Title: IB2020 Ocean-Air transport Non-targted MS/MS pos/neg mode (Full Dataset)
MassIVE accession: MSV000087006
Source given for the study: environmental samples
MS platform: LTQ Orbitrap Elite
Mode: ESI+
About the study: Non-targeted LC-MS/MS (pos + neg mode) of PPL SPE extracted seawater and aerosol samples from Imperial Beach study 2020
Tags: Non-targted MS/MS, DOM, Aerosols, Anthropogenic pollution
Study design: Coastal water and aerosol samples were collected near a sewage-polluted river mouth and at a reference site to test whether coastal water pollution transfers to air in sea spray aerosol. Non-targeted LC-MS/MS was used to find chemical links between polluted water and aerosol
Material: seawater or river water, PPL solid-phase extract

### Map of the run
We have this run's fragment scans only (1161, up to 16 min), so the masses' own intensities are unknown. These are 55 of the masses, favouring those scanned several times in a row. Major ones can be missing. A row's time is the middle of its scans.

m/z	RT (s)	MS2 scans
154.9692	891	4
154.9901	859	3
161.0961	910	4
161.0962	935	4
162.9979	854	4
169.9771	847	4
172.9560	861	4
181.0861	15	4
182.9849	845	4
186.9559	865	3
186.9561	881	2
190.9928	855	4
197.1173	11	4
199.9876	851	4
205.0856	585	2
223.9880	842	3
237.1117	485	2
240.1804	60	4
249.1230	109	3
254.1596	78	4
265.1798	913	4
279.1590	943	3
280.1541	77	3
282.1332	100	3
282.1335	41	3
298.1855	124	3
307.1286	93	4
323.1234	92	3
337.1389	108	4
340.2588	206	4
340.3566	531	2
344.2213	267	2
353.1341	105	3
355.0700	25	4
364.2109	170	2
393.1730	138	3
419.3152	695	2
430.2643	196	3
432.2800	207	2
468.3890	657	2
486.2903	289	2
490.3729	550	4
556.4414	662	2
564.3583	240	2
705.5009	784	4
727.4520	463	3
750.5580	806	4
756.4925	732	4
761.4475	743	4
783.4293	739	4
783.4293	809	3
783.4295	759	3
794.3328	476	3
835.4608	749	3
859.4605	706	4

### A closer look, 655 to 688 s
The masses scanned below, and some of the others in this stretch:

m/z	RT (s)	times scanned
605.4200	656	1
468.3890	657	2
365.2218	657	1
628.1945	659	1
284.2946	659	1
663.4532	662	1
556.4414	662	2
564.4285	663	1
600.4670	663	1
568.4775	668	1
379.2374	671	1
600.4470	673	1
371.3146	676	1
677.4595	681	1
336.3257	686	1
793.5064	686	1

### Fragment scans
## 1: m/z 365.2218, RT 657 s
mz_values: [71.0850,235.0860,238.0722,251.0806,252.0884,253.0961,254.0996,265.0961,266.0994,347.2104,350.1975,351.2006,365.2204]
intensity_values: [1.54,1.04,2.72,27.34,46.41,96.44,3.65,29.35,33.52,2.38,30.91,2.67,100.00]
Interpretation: Ion C23H29N2O2+, likely [M+H]+ of C23H28N2O2; structure open. (p = 0.98). Class: Anthracenes.
Possible structures for C23H28N2O2 [M+H]+ (probability): 1-(methylamino)-4-(octylamino)anthracene-9,10-dione, CCCCCCCCNc1ccc(NC)c2c1C(=O)c1ccccc1C2=O, p=47% | 1-(2-ethylhexylamino)-4-(methylamino)anthracene-9,10-dione, CCCCC(CC)CNc1ccc(NC)c2c1C(=O)c1ccccc1C2=O, p=18% | not listed, p=35%
Assigned peaks: 251.0806: C15H11N2O2+ | 252.0884: C15H12N2O2+• | 253.0961: C15H13N2O2+ | 265.0961: C16H13N2O2+ | 350.1975: C22H26N2O2+• | 365.2204: C23H29N2O2+ (precursor)

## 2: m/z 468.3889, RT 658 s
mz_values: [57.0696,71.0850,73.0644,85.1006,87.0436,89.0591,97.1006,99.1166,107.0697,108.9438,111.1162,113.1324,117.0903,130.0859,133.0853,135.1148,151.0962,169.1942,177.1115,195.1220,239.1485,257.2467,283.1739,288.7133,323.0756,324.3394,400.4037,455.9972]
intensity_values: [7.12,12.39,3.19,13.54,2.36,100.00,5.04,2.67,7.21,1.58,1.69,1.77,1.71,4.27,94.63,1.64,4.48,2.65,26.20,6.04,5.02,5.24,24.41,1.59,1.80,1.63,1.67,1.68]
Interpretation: Ion C24H54NO7+, likely [M+NH4]+ of C24H50O7; structure open. (p = 0.82). Class: Organooxygen compounds.
Possible structures for C24H50O7 [M+NH4]+ (probability): Hexaethylene glycol monododecyl ether, CCCCCCCCCCCCOCCOCCOCCOCCOCCOCCO, p=38% | CCCCCCCCCCC(C)OCCOCCOCCOCCOCCOCCO (in silico), p=5% | not listed, p=57%
Assigned peaks: 57.0696: C4H9+ | 71.0850: C5H11+ | 85.1006: C6H13+ | 97.1006: C7H13+ | 107.0697: C4H11O3+ | 151.0962: C6H15O4+ | 195.1220: C8H19O5+ | 239.1485: C10H23O6+ | 257.2467: C16H33O2+ | 283.1739: C12H27O7+

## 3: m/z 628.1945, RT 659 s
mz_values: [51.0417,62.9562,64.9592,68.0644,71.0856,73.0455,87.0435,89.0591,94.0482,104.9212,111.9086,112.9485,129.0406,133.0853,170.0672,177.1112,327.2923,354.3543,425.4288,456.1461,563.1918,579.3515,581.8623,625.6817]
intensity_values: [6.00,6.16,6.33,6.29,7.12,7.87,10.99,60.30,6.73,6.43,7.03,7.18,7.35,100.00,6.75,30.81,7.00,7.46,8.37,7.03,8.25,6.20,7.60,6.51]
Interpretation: By mass alone: 133.0853 C6H13O3+, 89.0591 C4H9O2+, 87.0435 C4H7O2+, 71.0856 C5H11+. Possible markers: 133.0853 (polyethylene glycol unit), 89.0591 (polyethylene glycol unit).

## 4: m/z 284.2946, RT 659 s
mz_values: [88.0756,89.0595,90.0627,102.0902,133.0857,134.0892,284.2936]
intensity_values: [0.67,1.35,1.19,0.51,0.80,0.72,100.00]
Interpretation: Ion formula C18H38NO+; adduct and structure open. This scan alone may not settle the call.

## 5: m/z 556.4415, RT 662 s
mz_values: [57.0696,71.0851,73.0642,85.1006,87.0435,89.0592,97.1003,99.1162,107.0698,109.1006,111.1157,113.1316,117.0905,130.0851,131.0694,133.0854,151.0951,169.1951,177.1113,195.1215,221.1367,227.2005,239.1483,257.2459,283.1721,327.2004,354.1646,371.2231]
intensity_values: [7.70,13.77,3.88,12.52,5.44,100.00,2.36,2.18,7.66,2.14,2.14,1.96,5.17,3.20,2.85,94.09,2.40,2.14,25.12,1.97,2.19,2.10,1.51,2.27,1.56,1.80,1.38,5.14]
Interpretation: [M+NH4]+ of C28H58O9; a weak lead is Octaethylene glycol monododecyl ether, CCCCCCCCCCCCOCCOCCOCCOCCOCCOCCOCCOCCO or something close to it. (p = 0.57). Class: Organooxygen compounds.
Assigned peaks: 57.0696: C4H9+ | 71.0851: C5H11+ | 85.1006: C6H13+ | 87.0435: C4H7O2+ | 89.0592: C4H9O2+ | 107.0698: C4H11O3+ | 117.0905: C6H13O2+ | 133.0854: C6H13O3+ | 177.1113: C8H17O4+

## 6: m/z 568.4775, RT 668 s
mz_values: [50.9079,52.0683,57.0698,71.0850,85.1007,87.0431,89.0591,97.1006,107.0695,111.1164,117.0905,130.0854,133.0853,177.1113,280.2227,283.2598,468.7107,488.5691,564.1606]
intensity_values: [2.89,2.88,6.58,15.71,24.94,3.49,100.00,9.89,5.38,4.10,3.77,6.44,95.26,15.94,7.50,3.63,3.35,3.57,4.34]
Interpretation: [M+NH4]+ of C30H62O8; a weak lead is CCCCCCCCCCCCCCCCOCCOCCOCCOCCOCCOCCOCCO or something close to it. (p = 0.64). Class: Organooxygen compounds.
Assigned peaks: 57.0698: C4H9+ | 71.0850: C5H11+ | 85.1007: C6H13+ | 97.1006: C7H13+ | 107.0695: C4H11O3+ | 111.1164: C8H15+

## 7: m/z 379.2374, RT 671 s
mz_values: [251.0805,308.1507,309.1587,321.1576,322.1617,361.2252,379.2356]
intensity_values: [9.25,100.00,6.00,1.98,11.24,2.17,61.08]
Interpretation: Ion C24H31N2O2+, likely [M+H]+ of C24H30N2O2; structure open. (p = 1.00). Class: Anthracenes.
Possible structures for C24H30N2O2 [M+H]+ (probability): 1,4-bis(pentylamino)anthracene-9,10-dione, CCCCCNc1ccc(NCCCCC)c2c1C(=O)c1ccccc1C2=O, p=48% | 1,4-bis(3-methylbutylamino)anthracene-9,10-dione, CC(C)CCNc1ccc(NCCC(C)C)c2c1C(=O)c1ccccc1C2=O, p=5% | 1,4-bis(2-methylbutylamino)anthracene-9,10-dione, CCC(C)CNc1ccc(NCC(C)CC)c2c1C(=O)c1ccccc1C2=O, p=4% | 1,5-bis(pentylamino)anthracene-9,10-dione, CCCCCNc1cccc2c1C(=O)c1cccc(NCCCCC)c1C2=O, p=3% | not listed, p=40%
Assigned peaks: 251.0805: C15H11N2O2+ | 308.1507: C19H20N2O2+• | 309.1587: C19H21N2O2+ (C5H10 lost) | 379.2356: C24H31N2O2+ (precursor)

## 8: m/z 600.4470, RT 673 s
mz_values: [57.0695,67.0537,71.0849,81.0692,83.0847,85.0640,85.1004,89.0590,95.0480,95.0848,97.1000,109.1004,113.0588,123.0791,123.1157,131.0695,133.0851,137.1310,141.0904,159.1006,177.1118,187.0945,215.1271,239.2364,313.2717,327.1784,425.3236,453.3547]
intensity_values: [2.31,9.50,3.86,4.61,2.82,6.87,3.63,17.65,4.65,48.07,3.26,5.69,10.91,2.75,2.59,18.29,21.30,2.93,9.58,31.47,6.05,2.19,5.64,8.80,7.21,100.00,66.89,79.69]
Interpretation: Tentative composition C33H62NO8+.
Assigned peaks: 67.0537: C5H7+ | 81.0692: C6H9+ | 85.0640: C5H9O+ | 95.0480: C6H7O+ | 95.0848: C7H11+ | 109.1004: C8H13+ | 113.0588: C6H9O2+ | 131.0695: C6H11O3+ | 141.0904: C8H13O2+ | 159.1006: C8H15O3+ | 215.1271: C11H19O4+ | 239.2364: C16H31O+ | 313.2717: C19H37O3+ | 327.1784: C17H27O6+ | 425.3236: C25H45O5+ | 453.3547: C27H49O5+

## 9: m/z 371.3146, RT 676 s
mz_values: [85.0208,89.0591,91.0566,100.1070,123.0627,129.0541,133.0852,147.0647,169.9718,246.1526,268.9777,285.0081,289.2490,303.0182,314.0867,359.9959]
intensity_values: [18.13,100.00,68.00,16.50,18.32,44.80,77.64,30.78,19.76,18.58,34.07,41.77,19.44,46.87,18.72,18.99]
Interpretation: Tentative composition C22H43O4+.

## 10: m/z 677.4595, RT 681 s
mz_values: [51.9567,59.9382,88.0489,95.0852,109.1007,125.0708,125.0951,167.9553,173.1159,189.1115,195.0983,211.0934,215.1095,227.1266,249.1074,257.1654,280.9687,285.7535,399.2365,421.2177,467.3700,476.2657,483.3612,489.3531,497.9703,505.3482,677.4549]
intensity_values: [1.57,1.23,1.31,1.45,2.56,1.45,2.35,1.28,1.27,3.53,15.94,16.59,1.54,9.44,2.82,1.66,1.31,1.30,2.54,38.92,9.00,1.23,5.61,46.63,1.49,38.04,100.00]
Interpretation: Tentative composition C37H66NaO9+.
Assigned peaks: 109.1007: C8H13+ | 125.0951: C8H13O+ | 189.1115: C9H17O4+ | 195.0983: C9H16NaO3+ | 211.0934: C9H16NaO4+ | 227.1266: C12H19O4+ | 399.2365: C21H35O7+ | 421.2177: C21H34NaO7+ | 489.3531: C28H50NaO5+ | 677.4549: C37H66NaO9+ (precursor)

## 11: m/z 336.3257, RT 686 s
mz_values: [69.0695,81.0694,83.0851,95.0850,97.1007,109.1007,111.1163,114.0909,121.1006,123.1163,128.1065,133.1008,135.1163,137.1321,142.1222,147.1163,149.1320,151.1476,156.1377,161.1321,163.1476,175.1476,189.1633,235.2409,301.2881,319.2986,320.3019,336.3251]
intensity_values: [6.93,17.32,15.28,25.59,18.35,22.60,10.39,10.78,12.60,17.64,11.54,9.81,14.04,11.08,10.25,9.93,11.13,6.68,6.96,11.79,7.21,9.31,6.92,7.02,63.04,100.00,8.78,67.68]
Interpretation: Tentatively the lipid FA 22:2 amide (C22H41NO, [M+H]+). (p = 0.63).
Assigned peaks: 69.0695: C5H9+ | 81.0694: C6H9+ | 83.0851: C6H11+ | 95.0850: C7H11+ | 97.1007: C7H13+ | 109.1007: C8H13+ | 111.1163: C8H15+ | 114.0909: C6H12NO+ | 121.1006: C9H13+ | 123.1163: C9H15+ | 128.1065: C7H14NO+ | 133.1008: C10H13+ | 135.1163: C10H15+ | 137.1321: C10H17+ | 142.1222: C8H16NO+ | 147.1163: C11H15+ | 149.1320: C11H17+ | 151.1476: C11H19+ | 156.1377: C9H18NO+ | 161.1321: C12H17+ | 163.1476: C12H19+ | 175.1476: C13H19+ | 235.2409: C17H31+ | 301.2881: C22H37+ (H2O + NH3 lost) | 319.2986: C22H39O+ (NH3 lost) | 336.3251: C22H42NO+ (precursor)

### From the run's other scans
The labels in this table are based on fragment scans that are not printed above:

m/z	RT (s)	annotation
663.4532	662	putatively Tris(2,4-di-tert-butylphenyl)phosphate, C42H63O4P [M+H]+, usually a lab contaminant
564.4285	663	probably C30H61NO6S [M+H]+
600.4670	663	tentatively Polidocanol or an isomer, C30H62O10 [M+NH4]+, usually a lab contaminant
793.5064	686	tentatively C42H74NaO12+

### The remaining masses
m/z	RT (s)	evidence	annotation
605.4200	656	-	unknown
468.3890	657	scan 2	probably C24H50O7 [M+NH4]+
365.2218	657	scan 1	probably C23H28N2O2 [M+H]+
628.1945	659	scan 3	unknown
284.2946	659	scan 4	probably C18H38NO+
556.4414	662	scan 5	tentatively Octaethylene glycol monododecyl ether or an isomer, C28H58O9 [M+NH4]+, usually a lab contaminant
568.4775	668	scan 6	tentatively CCCCCCCCCCCCCCCCOCCOCCOCCOCCOCCOCCOCCO or an isomer, C30H62O8 [M+NH4]+, usually a lab contaminant
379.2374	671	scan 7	probably C24H30N2O2 [M+H]+
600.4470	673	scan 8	tentatively C33H62NO8+
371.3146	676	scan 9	tentatively C22H43O4+
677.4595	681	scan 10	tentatively C37H66NaO9+
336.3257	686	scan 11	tentatively FA 22:2 amide, C22H41NO [M+H]+, usually a lab contaminant